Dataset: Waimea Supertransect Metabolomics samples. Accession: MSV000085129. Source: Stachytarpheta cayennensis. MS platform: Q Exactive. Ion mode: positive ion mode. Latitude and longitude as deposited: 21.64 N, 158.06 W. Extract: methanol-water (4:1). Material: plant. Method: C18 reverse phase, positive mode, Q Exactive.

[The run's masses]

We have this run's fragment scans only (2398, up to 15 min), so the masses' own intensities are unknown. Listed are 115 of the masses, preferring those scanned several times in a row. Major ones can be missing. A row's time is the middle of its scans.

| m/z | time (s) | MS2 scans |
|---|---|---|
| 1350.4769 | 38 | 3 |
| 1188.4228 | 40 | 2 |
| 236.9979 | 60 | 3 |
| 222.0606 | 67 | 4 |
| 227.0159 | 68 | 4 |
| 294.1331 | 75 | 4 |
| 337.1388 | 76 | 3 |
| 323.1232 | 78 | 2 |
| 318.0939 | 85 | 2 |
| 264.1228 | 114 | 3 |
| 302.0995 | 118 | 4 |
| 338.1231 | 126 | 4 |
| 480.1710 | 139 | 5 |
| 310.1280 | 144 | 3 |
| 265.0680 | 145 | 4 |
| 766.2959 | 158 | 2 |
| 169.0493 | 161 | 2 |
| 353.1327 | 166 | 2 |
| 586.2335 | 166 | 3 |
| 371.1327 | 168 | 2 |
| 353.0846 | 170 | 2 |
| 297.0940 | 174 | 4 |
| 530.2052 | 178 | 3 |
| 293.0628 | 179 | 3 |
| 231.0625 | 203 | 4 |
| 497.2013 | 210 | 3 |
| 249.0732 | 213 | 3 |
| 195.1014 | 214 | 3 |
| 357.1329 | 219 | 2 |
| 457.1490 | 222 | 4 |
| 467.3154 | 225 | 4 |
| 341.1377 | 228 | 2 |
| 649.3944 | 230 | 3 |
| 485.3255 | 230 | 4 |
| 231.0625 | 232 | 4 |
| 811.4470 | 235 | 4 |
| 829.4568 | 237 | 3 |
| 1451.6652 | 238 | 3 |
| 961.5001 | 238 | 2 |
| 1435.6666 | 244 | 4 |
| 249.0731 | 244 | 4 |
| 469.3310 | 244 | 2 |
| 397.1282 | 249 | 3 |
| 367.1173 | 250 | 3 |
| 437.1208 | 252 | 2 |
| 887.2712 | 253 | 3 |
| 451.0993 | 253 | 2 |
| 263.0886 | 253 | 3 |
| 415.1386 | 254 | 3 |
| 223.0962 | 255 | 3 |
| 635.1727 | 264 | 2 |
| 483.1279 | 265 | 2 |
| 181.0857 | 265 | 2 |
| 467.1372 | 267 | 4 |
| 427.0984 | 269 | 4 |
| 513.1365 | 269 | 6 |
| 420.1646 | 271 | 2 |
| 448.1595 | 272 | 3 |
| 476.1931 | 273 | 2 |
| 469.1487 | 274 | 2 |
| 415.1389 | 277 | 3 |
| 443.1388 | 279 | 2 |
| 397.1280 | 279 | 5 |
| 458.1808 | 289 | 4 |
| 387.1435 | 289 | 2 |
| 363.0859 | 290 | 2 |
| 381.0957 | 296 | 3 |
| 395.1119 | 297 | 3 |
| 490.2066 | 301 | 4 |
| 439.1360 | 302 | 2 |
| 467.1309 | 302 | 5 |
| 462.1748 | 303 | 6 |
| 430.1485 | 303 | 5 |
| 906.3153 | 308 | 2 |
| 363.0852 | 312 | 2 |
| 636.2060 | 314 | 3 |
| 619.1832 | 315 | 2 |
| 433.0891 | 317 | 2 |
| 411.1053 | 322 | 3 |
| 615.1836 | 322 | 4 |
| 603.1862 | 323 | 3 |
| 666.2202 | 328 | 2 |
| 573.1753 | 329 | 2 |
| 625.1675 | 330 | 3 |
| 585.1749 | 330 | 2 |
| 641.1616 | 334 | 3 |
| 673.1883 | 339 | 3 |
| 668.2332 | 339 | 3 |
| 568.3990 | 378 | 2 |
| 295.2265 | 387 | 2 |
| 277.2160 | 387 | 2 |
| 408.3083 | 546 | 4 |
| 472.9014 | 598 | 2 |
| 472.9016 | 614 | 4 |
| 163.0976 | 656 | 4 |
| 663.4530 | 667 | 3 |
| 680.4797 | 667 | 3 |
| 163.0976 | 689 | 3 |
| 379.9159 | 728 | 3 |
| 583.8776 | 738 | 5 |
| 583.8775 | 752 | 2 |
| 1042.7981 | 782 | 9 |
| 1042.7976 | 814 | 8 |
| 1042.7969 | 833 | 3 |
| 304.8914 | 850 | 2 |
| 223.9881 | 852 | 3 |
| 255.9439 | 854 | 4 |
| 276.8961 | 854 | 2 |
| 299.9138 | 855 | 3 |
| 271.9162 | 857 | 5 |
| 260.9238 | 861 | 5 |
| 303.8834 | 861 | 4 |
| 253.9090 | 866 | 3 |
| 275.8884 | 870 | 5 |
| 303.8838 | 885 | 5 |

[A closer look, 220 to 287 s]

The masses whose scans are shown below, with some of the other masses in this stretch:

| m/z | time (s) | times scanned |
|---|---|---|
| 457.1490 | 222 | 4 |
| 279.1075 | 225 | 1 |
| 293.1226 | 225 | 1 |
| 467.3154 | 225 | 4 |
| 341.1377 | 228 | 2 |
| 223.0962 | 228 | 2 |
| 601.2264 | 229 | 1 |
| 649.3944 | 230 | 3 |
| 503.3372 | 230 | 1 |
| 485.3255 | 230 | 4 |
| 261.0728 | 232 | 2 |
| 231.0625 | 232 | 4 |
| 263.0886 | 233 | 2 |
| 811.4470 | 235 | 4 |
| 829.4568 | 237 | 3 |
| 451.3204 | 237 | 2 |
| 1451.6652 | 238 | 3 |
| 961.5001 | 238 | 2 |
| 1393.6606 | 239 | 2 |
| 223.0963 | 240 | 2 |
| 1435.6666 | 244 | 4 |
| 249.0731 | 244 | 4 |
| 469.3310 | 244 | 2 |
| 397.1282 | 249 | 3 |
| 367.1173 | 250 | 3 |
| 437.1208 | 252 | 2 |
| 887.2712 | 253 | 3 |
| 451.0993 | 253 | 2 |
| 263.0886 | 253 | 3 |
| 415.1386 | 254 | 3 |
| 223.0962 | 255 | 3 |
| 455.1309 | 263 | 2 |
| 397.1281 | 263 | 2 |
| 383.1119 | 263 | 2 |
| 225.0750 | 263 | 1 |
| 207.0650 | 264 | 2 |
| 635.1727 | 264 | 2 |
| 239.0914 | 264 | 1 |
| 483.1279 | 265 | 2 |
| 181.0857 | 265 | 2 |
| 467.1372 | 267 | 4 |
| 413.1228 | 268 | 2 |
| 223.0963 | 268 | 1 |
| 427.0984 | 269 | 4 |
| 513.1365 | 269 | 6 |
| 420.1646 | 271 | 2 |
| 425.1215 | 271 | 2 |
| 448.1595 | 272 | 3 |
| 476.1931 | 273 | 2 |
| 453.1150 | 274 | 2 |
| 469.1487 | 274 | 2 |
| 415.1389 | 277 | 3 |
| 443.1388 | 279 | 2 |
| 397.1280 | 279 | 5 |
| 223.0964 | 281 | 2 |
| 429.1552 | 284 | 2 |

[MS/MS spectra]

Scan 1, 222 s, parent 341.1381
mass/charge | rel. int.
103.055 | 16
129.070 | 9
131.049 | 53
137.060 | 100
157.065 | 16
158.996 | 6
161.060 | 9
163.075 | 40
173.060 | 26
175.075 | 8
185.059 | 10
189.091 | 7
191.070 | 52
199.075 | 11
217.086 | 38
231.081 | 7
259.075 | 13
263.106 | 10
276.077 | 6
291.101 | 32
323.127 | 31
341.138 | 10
Level 3: related to the [M+H]+ ion of Cyclovalone, COc1cc(C=C2CCCC(=Cc3ccc(O)c(OC)c3)C2=O)ccc1O, with -C2H2 (-26.0157 Da). Likely C20H20O5, observed as [M+H]+. The scaffold is a hypothesis.
Peaks:
m/z 103.055 C8H7+
m/z 129.070 C10H9+
m/z 131.049 C9H7O+
m/z 137.060 C8H9O2+
m/z 157.065 C11H9O+ (C9H12O4 lost)
m/z 161.060 C10H9O2+ (C10H12O3 lost)
m/z 163.075 C10H11O2+ (C10H10O3 lost)
m/z 175.075 C11H11O2+ (C9H10O3 lost)
m/z 185.059 C12H9O2+ (C8H12O3 lost)
m/z 189.091 C12H13O2+ (C8H8O3 lost)
m/z 191.070 C11H11O3+ (C9H10O2 lost)
m/z 199.075 C13H11O2+ (C7H10O3 lost)
m/z 217.086 C13H13O3+ (C7H8O2 lost)
m/z 231.081 C17H11O+
m/z 259.075 C18H11O2+
m/z 263.106 C18H15O2+ (C2H6O3 lost)
m/z 291.101 C19H15O3+
m/z 323.127 C20H19O4+ (H2O lost)
m/z 341.138 C20H21O5+ precursor

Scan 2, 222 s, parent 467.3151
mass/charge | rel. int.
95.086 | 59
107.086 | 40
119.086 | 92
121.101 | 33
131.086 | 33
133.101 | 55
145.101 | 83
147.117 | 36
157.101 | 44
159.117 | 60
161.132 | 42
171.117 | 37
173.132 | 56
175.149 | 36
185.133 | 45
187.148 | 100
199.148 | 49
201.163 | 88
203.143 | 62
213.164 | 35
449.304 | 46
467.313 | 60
Level 3: related to the [M+H]+ ion of Dysolenticin B, CC(C)=CC1C=C(C2CCC3(C)C4=CCC5C(C)(C)C(=O)CCC5(C)C4CCC23C)C(=O)O1, with +O (+15.9949 Da). Formula C30H42O4, [M+H]+. The link is tentative.
Peaks:
m/z 107.086 C8H11+
m/z 119.086 C9H11+
m/z 121.101 C9H13+
m/z 131.086 C10H11+
m/z 133.101 C10H13+
m/z 145.101 C11H13+
m/z 147.117 C11H15+
m/z 157.101 C12H13+
m/z 159.117 C12H15+
m/z 161.132 C12H17+
m/z 171.117 C13H15+
m/z 173.132 C13H17+
m/z 175.149 C13H19+
m/z 185.133 C14H17+
m/z 187.148 C14H19+
m/z 199.148 C15H19+
m/z 201.163 C15H21+
m/z 203.143 C14H19O+
m/z 213.164 C16H21+
m/z 467.313 C30H43O4+ precursor

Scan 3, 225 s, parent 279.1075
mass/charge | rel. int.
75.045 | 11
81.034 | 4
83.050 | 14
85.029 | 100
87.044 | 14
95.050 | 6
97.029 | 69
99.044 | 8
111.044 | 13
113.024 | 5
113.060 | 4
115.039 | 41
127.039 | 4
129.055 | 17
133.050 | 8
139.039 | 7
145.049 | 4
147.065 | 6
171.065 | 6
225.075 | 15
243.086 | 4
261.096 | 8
Ion formula C11H19O8+; adduct and structure open.
Peaks:
m/z 75.045 C3H7O2+
m/z 81.034 C5H5O+ (C6H14O7 lost)
m/z 83.050 C5H7O+ (C6H12O7 lost)
m/z 85.029 C4H5O2+ (C7H14O6 lost)
m/z 87.044 C4H7O2+ (C7H12O6 lost)
m/z 95.050 C6H7O+ (C5H12O7 lost)
m/z 97.029 C5H5O2+ (C6H14O6 lost)
m/z 99.044 C5H7O2+ (C6H12O6 lost)
m/z 111.044 C6H7O2+ (C5H12O6 lost)
m/z 113.024 C5H5O3+ (C6H14O5 lost)
m/z 115.039 C5H7O3+ (C6H12O5 lost)
m/z 129.055 C6H9O3+ (C5H10O5 lost)
m/z 133.050 C5H9O4+ (C6H10O4 lost)
m/z 139.039 C7H7O3+
m/z 145.049 C6H9O4+ (C5H10O4 lost)
m/z 147.065 C6H11O4+ (C5H8O4 lost)
m/z 171.065 C8H11O4+ (C3H8O4 lost)
m/z 225.075 C11H13O5+ (3 H2O lost)
m/z 261.096 C11H17O7+ (H2O lost)

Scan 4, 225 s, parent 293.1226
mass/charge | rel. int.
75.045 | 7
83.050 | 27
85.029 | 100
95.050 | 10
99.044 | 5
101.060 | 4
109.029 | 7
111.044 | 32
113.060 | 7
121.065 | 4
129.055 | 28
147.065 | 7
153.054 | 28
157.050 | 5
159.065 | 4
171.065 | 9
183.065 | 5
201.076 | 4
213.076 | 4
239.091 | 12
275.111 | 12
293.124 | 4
Ion formula C12H21O8+; adduct and structure open.
Peaks:
m/z 75.045 C3H7O2+
m/z 83.050 C5H7O+
m/z 85.029 C4H5O2+
m/z 95.050 C6H7O+ (C6H14O7 lost)
m/z 99.044 C5H7O2+ (C7H14O6 lost)
m/z 109.029 C6H5O2+
m/z 111.044 C6H7O2+ (C6H14O6 lost)
m/z 113.060 C6H9O2+ (C6H12O6 lost)
m/z 121.065 C8H9O+
m/z 129.055 C6H9O3+ (C6H12O5 lost)
m/z 147.065 C6H11O4+ (C6H10O4 lost)
m/z 153.054 C8H9O3+
m/z 157.050 C7H9O4+ (C5H12O4 lost)
m/z 171.065 C8H11O4+ (C4H10O4 lost)
m/z 183.065 C9H11O4+
m/z 201.076 C9H13O5+ (C3H8O3 lost)
m/z 213.076 C10H13O5+
m/z 239.091 C12H15O5+ (3 H2O lost)
m/z 293.124 C12H21O8+ precursor

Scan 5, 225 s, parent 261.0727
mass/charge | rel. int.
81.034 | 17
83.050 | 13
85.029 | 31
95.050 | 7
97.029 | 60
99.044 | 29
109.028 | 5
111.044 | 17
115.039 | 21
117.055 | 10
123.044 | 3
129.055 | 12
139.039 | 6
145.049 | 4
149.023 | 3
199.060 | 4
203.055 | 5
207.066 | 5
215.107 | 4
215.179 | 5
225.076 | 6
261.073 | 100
Ion formula C12H14NaO5+; adduct and structure open. Another ion of the same compound would help confirm this.
Peaks:
m/z 81.034 C5H5O+ (C7H9NaO4 lost)
m/z 83.050 C5H7O+ (C7H7NaO4 lost)
m/z 85.029 C4H5O2+ (C8H9NaO3 lost)
m/z 95.050 C6H7O+ (C6H7NaO4 lost)
m/z 97.029 C5H5O2+ (C7H9NaO3 lost)
m/z 99.044 C5H7O2+ (C7H7NaO3 lost)
m/z 109.028 C6H5O2+ (C6H9NaO3 lost)
m/z 111.044 C6H7O2+ (C6H7NaO3 lost)
m/z 115.039 C5H7O3+ (C7H7NaO2 lost)
m/z 117.055 C5H9O3+ (C7H5NaO2 lost)
m/z 123.044 C7H7O2+ (C5H7NaO3 lost)
m/z 129.055 C6H9O3+ (C6H5NaO2 lost)
m/z 139.039 C7H7O3+ (C5H7NaO2 lost)
m/z 145.049 C6H9O4+ (C6H5NaO lost)
m/z 149.023 C8H5O3+ (C4H9NaO2 lost)
m/z 199.060 C9H11O5+ (C3H3Na lost)
m/z 207.066 C11H11O4+ (CH3NaO lost)
m/z 225.076 C11H13O5+ (CHNa lost)
m/z 261.073 C12H14NaO5+ precursor

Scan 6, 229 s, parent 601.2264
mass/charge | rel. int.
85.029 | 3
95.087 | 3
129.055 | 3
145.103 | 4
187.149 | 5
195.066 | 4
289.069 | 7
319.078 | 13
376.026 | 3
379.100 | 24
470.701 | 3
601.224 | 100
Likely formula C29H38O12 ([M+Na]+, ion C29H38NaO12+).
Peaks:
m/z 85.029 C4H5O2+
m/z 95.087 C7H11+
m/z 129.055 C6H9O3+
m/z 187.149 C14H19+
m/z 195.066 C10H11O4+
m/z 289.069 C13H14NaO6+
m/z 379.100 C16H20NaO9+
m/z 601.224 C29H38NaO12+ precursor

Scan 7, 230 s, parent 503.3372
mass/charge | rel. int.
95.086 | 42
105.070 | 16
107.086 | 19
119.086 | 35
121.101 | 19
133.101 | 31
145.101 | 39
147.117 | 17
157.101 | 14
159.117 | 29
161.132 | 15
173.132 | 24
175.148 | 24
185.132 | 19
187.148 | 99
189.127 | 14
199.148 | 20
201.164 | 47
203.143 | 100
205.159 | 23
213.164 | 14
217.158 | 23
Likely formula C30H46O6 ([M+H]+, ion C30H47O6+).
Peaks:
m/z 95.086 C7H11+
m/z 105.070 C8H9+
m/z 107.086 C8H11+
m/z 119.086 C9H11+
m/z 121.101 C9H13+
m/z 133.101 C10H13+
m/z 145.101 C11H13+
m/z 147.117 C11H15+
m/z 157.101 C12H13+
m/z 159.117 C12H15+
m/z 161.132 C12H17+
m/z 173.132 C13H17+
m/z 175.148 C13H19+
m/z 185.132 C14H17+
m/z 187.148 C14H19+
m/z 189.127 C13H17O+
m/z 199.148 C15H19+
m/z 201.164 C15H21+
m/z 203.143 C14H19O+
m/z 205.159 C14H21O+
m/z 213.164 C16H21+
m/z 217.158 C15H21O+

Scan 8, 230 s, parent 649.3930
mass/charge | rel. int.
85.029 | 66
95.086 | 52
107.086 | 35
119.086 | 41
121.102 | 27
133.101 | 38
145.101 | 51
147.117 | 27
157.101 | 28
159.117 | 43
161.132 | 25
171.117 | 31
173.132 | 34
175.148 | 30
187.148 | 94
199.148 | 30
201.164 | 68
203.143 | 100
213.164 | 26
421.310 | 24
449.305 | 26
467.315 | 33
Likely formula C36H56O10 ([M+H]+, ion C36H57O10+).
Peaks:
m/z 85.029 C4H5O2+
m/z 95.086 C7H11+
m/z 107.086 C8H11+
m/z 119.086 C9H11+
m/z 121.102 C9H13+
m/z 133.101 C10H13+
m/z 145.101 C11H13+
m/z 147.117 C11H15+
m/z 157.101 C12H13+
m/z 159.117 C12H15+
m/z 161.132 C12H17+
m/z 171.117 C13H15+
m/z 173.132 C13H17+
m/z 175.148 C13H19+
m/z 187.148 C14H19+
m/z 199.148 C15H19+
m/z 201.164 C15H21+
m/z 203.143 C14H19O+
m/z 213.164 C16H21+
m/z 421.310 C29H41O2+

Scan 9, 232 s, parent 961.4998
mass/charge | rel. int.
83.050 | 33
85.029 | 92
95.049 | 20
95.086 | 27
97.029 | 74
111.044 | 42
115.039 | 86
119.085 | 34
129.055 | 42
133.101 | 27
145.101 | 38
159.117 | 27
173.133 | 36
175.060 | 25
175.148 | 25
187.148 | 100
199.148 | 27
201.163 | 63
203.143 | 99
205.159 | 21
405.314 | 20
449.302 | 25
Tentatively CC1OC(OC2C(OC(=O)C34CCC(C)(C)CC3C3=CCC5C6(C)CC(O)C(OC7OC(CO)C(O)C(O)C7O)C(C)(CO)C6C(O)CC5(C)C3(C)CC4O)OCC(O)C2O)C(O)C(O)C1O or a related isomer (C47H76O20, [M+H]+).
Peaks:
m/z 83.050 C5H7O+
m/z 85.029 C4H5O2+
m/z 95.049 C6H7O+
m/z 95.086 C7H11+
m/z 97.029 C5H5O2+
m/z 111.044 C6H7O2+
m/z 115.039 C5H7O3+
m/z 119.085 C9H11+
m/z 129.055 C6H9O3+
m/z 133.101 C10H13+
m/z 145.101 C11H13+
m/z 159.117 C12H15+
m/z 173.133 C13H17+
m/z 175.060 C7H11O5+
m/z 175.148 C13H19+
m/z 187.148 C14H19+
m/z 199.148 C15H19+
m/z 201.163 C15H21+
m/z 203.143 C14H19O+
m/z 205.159 C14H21O+

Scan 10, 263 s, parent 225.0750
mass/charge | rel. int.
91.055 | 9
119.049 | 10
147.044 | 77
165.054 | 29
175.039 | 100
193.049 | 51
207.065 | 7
Ion formula C11H13O5+; adduct and structure open.
Peaks:
m/z 91.055 C7H7+ (C4H6O5 lost)
m/z 119.049 C8H7O+ (C3H6O4 lost)
m/z 147.044 C9H7O2+ (C2H6O3 lost)
m/z 165.054 C9H9O3+ (C2H4O2 lost)
m/z 175.039 C10H7O3+
m/z 193.049 C10H9O4+ (CH4O lost)
m/z 207.065 C11H11O4+ (H2O lost)

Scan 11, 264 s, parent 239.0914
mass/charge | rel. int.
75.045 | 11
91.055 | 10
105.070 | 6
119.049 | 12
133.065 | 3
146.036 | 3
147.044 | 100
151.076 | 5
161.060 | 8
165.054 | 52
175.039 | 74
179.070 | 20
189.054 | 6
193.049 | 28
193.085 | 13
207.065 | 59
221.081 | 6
Likely formula C12H14O5 ([M+H]+, ion C12H15O5+).
Peaks:
m/z 75.045 C3H7O2+ (C9H8O3 lost)
m/z 91.055 C7H7+ (C5H8O5 lost)
m/z 105.070 C8H9+ (C4H6O5 lost)
m/z 119.049 C8H7O+ (C4H8O4 lost)
m/z 147.044 C9H7O2+ (C3H8O3 lost)
m/z 151.076 C9H11O2+ (C3H4O3 lost)
m/z 161.060 C10H9O2+ (C2H6O3 lost)
m/z 165.054 C9H9O3+ (C3H6O2 lost)
m/z 175.039 C10H7O3+
m/z 179.070 C10H11O3+ (C2H4O2 lost)
m/z 189.054 C11H9O3+
m/z 193.049 C10H9O4+ (C2H6O lost)
m/z 193.085 C11H13O3+ (CH2O2 lost)
m/z 207.065 C11H11O4+ (CH4O lost)
m/z 221.081 C12H13O4+ (H2O lost)
Candidates for C12H14O5 [M+H]+, with the chance of each:
COC(=O)C1=C(C(=O)OC)C2(C)OC1C=C2C (6%)
COC(=O)C1=COC(OC)C2C(C)=CC(=O)C12 (in silico) (4%)
CCC12C=CC(O1)C(C(=O)OC)=C2C(=O)OC (4%)
not listed (86%)

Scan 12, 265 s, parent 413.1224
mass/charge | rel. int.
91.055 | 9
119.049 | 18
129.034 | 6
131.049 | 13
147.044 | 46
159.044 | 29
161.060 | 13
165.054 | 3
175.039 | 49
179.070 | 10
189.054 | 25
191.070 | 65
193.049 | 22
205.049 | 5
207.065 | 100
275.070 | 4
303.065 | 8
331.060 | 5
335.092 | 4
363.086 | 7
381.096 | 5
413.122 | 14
Ion formula C22H21O8+; adduct and structure open.
Peaks:
m/z 91.055 C7H7+
m/z 119.049 C8H7O+
m/z 129.034 C9H5O+
m/z 131.049 C9H7O+
m/z 147.044 C9H7O2+
m/z 159.044 C10H7O2+
m/z 161.060 C10H9O2+
m/z 175.039 C10H7O3+
m/z 179.070 C10H11O3+
m/z 189.054 C11H9O3+
m/z 191.070 C11H11O3+
m/z 193.049 C10H9O4+
m/z 205.049 C11H9O4+
m/z 207.065 C11H11O4+
m/z 303.065 C19H11O4+
m/z 331.060 C20H11O5+
m/z 363.086 C21H15O6+
m/z 413.122 C22H21O8+ precursor

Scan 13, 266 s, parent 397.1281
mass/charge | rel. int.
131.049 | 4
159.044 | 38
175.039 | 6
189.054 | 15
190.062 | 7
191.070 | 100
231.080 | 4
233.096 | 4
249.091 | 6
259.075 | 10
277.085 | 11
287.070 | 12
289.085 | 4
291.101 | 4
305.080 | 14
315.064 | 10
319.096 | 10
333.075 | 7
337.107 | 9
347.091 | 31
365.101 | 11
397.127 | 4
Ion formula C22H21O7+; adduct and structure open.
Peaks:
m/z 131.049 C9H7O+
m/z 159.044 C10H7O2+
m/z 175.039 C10H7O3+
m/z 189.054 C11H9O3+
m/z 191.070 C11H11O3+
m/z 231.080 C17H11O+ (C5H10O6 lost)
m/z 233.096 C17H13O+ (C5H8O6 lost)
m/z 249.091 C17H13O2+ (C5H8O5 lost)
m/z 259.075 C18H11O2+ (C4H10O5 lost)
m/z 277.085 C18H13O3+ (C4H8O4 lost)
m/z 287.070 C19H11O3+
m/z 291.101 C19H15O3+ (C3H6O4 lost)
m/z 305.080 C19H13O4+ (C3H8O3 lost)
m/z 319.096 C20H15O4+ (C2H6O3 lost)
m/z 333.075 C20H13O5+
m/z 337.107 C20H17O5+ (C2H4O2 lost)
m/z 347.091 C21H15O5+
m/z 365.101 C21H17O6+ (CH4O lost)
m/z 397.127 C22H21O7+ precursor

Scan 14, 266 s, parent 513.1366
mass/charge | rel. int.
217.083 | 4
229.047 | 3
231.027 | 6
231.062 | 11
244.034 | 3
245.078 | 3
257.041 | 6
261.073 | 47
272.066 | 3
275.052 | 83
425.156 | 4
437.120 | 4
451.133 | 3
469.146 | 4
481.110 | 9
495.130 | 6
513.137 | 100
Likely formula C24H26O11 ([M+Na]+, ion C24H26NaO11+).
Peaks:
m/z 229.047 C11H10NaO4+
m/z 231.027 C10H8NaO5+
m/z 231.062 C11H12NaO4+
m/z 261.073 C12H14NaO5+
m/z 275.052 C12H12NaO6+
m/z 425.156 C22H26NaO7+ (C2O4 lost)
m/z 469.146 C23H26NaO9+ (CO2 lost)
m/z 481.110 C23H22NaO10+ (CH4O lost)
m/z 513.137 C24H26NaO11+ precursor

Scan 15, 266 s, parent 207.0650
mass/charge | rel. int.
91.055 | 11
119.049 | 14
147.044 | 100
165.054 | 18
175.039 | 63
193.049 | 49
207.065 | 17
Ion formula C11H11O4+; adduct and structure open.
Peaks:
m/z 91.055 C7H7+ (C4H4O4 lost)
m/z 119.049 C8H7O+ (C3H4O3 lost)
m/z 147.044 C9H7O2+ (C2H4O2 lost)
m/z 165.054 C9H9O3+ (C2H2O lost)
m/z 175.039 C10H7O3+ (CH4O lost)
m/z 193.049 C10H9O4+ (CH2 lost)
m/z 207.065 C11H11O4+ precursor

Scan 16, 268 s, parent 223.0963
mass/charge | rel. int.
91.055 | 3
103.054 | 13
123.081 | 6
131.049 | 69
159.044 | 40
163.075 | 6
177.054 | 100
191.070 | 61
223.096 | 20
Likely formula C12H14O4 ([M+H]+, ion C12H15O4+).
Peaks:
m/z 103.054 C8H7+ (C4H8O4 lost)
m/z 123.081 C8H11O+ (C4H4O3 lost)
m/z 131.049 C9H7O+ (C3H8O3 lost)
m/z 159.044 C10H7O2+
m/z 163.075 C10H11O2+ (C2H4O2 lost)
m/z 177.054 C10H9O3+ (C2H6O lost)
m/z 191.070 C11H11O3+ (CH4O lost)
m/z 223.096 C12H15O4+ precursor
Candidates for C12H14O4 [M+H]+, with the chance of each:
dimethyl 2-benzylpropanedioate, COC(=O)C(Cc1ccccc1)C(=O)OC (6%)
dimethyl 3,3a,6,6a-tetrahydropentalene-1,4-dicarboxylate, COC(=O)C1=CCC2C(C(=O)OC)=CCC12 (4%)
not listed (90%)

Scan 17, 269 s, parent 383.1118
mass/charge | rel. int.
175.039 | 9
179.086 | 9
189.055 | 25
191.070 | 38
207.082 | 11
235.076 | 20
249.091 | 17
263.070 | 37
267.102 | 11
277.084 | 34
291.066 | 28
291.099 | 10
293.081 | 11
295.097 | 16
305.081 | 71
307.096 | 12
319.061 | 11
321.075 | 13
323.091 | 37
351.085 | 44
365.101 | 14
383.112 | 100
Ion formula C21H19O7+; adduct and structure open.
Peaks:
m/z 175.039 C10H7O3+
m/z 179.086 C14H11+
m/z 189.055 C11H9O3+ (C10H10O4 lost)
m/z 191.070 C11H11O3+ (C10H8O4 lost)
m/z 235.076 C16H11O2+ (C5H8O5 lost)
m/z 249.091 C17H13O2+ (C4H6O5 lost)
m/z 263.070 C17H11O3+ (C4H8O4 lost)
m/z 267.102 C17H15O3+ (C4H4O4 lost)
m/z 291.066 C18H11O4+ (C3H8O3 lost)
m/z 293.081 C18H13O4+ (C3H6O3 lost)
m/z 295.097 C18H15O4+ (C3H4O3 lost)
m/z 305.081 C19H13O4+ (C2H6O3 lost)
m/z 319.061 C19H11O5+
m/z 323.091 C19H15O5+ (C2H4O2 lost)
m/z 365.101 C21H17O6+ (H2O lost)
m/z 383.112 C21H19O7+ precursor

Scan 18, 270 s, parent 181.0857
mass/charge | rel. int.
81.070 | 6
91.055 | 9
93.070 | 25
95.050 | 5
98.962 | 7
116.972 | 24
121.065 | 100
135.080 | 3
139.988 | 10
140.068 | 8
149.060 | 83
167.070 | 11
Ion formula C10H13O3+; adduct and structure open.
Peaks:
m/z 81.070 C6H9+ (C4H4O3 lost)
m/z 91.055 C7H7+ (C3H6O3 lost)
m/z 93.070 C7H9+ (C3H4O3 lost)
m/z 95.050 C6H7O+ (C4H6O2 lost)
m/z 121.065 C8H9O+ (C2H4O2 lost)
m/z 149.060 C9H9O2+ (CH4O lost)
m/z 167.070 C9H11O3+ (CH2 lost)

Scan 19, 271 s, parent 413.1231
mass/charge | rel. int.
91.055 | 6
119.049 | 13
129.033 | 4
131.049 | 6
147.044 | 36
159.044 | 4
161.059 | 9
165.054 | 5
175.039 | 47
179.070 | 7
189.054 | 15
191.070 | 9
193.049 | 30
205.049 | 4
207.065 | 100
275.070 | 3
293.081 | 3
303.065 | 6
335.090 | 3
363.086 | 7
Ion formula C22H21O8+; adduct and structure open.
Peaks:
m/z 91.055 C7H7+
m/z 119.049 C8H7O+
m/z 131.049 C9H7O+
m/z 147.044 C9H7O2+
m/z 161.059 C10H9O2+
m/z 165.054 C9H9O3+
m/z 175.039 C10H7O3+
m/z 179.070 C10H11O3+
m/z 189.054 C11H9O3+
m/z 191.070 C11H11O3+
m/z 193.049 C10H9O4+
m/z 205.049 C11H9O4+
m/z 207.065 C11H11O4+
m/z 303.065 C19H11O4+
m/z 363.086 C21H15O6+

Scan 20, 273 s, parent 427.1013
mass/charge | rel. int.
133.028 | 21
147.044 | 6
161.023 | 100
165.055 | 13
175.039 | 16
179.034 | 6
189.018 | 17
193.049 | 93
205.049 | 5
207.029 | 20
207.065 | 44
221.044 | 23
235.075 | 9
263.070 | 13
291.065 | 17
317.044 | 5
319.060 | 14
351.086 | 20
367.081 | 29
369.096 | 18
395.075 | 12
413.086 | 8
Tentative composition C22H19O9+. This scan alone may not settle the call.
Peaks:
m/z 133.028 C8H5O2+
m/z 147.044 C9H7O2+
m/z 161.023 C9H5O3+
m/z 165.055 C9H9O3+
m/z 175.039 C10H7O3+
m/z 179.034 C9H7O4+
m/z 193.049 C10H9O4+
m/z 205.049 C11H9O4+
m/z 207.029 C10H7O5+
m/z 207.065 C11H11O4+
m/z 221.044 C11H9O5+
m/z 235.075 C16H11O2+ (C6H8O7 lost)
m/z 263.070 C17H11O3+ (C5H8O6 lost)
m/z 291.065 C18H11O4+ (C4H8O5 lost)
m/z 319.060 C19H11O5+ (C3H8O4 lost)
m/z 351.086 C20H15O6+ (C2H4O3 lost)
m/z 367.081 C20H15O7+ (C2H4O2 lost)
m/z 369.096 C20H17O7+ (C2H2O2 lost)
m/z 413.086 C21H17O9+ (CH2 lost)

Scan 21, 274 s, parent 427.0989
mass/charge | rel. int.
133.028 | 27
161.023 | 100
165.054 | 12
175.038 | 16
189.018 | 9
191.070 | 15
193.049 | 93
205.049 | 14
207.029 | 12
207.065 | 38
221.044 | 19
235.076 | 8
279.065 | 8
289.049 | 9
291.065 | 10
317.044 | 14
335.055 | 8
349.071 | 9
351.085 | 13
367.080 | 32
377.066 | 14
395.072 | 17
No annotation.

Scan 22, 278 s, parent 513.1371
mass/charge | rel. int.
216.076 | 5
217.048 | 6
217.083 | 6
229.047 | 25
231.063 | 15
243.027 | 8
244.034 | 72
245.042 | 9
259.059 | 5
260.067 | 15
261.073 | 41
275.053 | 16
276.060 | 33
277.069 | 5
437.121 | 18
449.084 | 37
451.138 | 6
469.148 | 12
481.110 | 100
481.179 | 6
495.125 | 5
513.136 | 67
Likely formula C24H26O11 ([M+Na]+, ion C24H26NaO11+).
Peaks:
m/z 217.048 C10H10NaO4+
m/z 229.047 C11H10NaO4+
m/z 231.063 C11H12NaO4+
m/z 243.027 C11H8NaO5+
m/z 244.034 C11H9NaO5+•
m/z 245.042 C11H10NaO5+
m/z 259.059 C12H12NaO5+
m/z 260.067 C12H13NaO5+•
m/z 261.073 C12H14NaO5+
m/z 275.053 C12H12NaO6+
m/z 276.060 C12H13NaO6+•
m/z 277.069 C12H14NaO6+
m/z 437.121 C22H22NaO8+ (C2H4O3 lost)
m/z 451.138 C23H24NaO8+ (CH2O3 lost)
m/z 469.148 C23H26NaO9+ (CO2 lost)
m/z 481.110 C23H22NaO10+ (CH4O lost)
m/z 513.136 C24H26NaO11+ precursor

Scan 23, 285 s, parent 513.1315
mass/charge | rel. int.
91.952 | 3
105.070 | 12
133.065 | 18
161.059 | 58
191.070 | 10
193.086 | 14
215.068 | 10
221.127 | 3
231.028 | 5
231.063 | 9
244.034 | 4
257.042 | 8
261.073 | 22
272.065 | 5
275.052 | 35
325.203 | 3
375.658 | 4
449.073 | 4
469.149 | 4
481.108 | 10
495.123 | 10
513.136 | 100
Precursor loses H2O to 495.123, CH4O to 481.108. By mass alone: 105.070 C8H9+.

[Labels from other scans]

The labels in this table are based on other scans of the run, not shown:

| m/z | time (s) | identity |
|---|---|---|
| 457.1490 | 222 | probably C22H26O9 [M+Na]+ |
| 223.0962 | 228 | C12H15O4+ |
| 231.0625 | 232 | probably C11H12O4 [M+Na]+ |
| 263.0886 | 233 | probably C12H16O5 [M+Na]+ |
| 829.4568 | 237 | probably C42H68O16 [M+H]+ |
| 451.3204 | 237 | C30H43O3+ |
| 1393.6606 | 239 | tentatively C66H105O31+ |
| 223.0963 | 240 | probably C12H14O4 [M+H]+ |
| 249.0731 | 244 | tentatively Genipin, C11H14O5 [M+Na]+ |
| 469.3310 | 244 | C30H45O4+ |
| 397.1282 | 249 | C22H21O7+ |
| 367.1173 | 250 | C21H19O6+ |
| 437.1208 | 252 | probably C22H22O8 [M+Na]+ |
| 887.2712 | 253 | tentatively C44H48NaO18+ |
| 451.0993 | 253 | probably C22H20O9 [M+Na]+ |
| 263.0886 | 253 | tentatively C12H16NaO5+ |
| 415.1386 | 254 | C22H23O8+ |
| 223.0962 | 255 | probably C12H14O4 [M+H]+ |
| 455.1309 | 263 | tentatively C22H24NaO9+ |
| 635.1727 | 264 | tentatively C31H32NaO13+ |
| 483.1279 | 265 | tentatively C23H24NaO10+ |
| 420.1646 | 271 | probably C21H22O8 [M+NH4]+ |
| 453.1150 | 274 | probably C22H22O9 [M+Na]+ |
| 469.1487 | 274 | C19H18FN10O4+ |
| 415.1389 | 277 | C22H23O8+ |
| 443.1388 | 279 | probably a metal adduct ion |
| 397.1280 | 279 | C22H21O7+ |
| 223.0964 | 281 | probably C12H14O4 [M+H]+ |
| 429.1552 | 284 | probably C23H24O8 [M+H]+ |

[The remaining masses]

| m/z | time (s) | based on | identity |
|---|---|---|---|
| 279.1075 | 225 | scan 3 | C11H19O8+ |
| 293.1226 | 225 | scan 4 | C12H21O8+ |
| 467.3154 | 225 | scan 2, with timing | probably [M+H-2H2O]+ of the molecule that gives 503.3372 (C30H46O6) |
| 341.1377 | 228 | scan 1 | probably C20H20O5 [M+H]+ |
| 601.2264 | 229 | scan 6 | probably C29H38O12 [M+Na]+ |
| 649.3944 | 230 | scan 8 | probably C36H56O10 [M+H]+ |
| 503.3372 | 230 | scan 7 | probably C30H46O6 [M+H]+ |
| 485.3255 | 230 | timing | probably [M+H-H2O]+ of the molecule that gives 503.3372 (C30H46O6) |
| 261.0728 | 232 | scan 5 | probably C12H14NaO5+ |
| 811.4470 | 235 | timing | probably [M+H-H2O]+ of the molecule that gives 829.4568 (C42H68O16) |
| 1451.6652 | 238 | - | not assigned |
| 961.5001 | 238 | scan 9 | tentatively CC1OC(OC2C(OC(=O)C34CCC(C)(C)CC3C3=CCC5C6(C)CC(O)C(OC7OC(CO)C(O)C(O)C7O)C(C)(CO)C6C(O)CC5(C)C3(C)CC4O)OCC(O)C2O)C(O)C(O)C1O or an isomer, C47H76O20 [M+H]+ |
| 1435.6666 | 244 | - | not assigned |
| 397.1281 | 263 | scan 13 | C22H21O7+ |
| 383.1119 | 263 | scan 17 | C21H19O7+ |
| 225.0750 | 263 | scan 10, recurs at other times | C11H13O5+ (perhaps background, or a peak's tail) |
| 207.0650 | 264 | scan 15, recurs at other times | C11H11O4+ (perhaps background, or a peak's tail) |
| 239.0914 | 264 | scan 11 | probably C12H14O5 [M+H]+ |
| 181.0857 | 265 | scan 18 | C10H13O3+ |
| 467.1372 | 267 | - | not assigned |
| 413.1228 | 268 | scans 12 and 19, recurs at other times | C22H21O8+ (perhaps background, or a peak's tail) |
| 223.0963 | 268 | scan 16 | probably C12H14O4 [M+H]+ |
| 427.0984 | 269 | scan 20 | tentatively C22H19O9+ |
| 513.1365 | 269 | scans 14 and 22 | probably C24H26O11 [M+Na]+ |
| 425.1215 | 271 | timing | probably [M+Na]+ of the molecule that gives 420.1646 (C21H22O8) |
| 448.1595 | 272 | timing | probably [M+NH4]+ of the molecule that gives 453.1150 (C22H22O9) |
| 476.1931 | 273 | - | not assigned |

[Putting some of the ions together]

- At 230 s, 3 masses probably come from one molecule, C30H46O6: 503.3372 [M+H]+, 485.3255 [M+H-H2O]+ and 467.3154 [M+H-2H2O]+.
- At 237 s, 2 masses probably come from one molecule, C42H68O16: 829.4568 [M+H]+ and 811.4470 [M+H-H2O]+.
- At 271 s, 2 masses probably come from one molecule, C21H22O8: 420.1646 [M+NH4]+ and 425.1215 [M+Na]+.
- At 274 s, 2 masses probably come from one molecule, C22H22O9: 453.1150 [M+Na]+ and 448.1595 [M+NH4]+.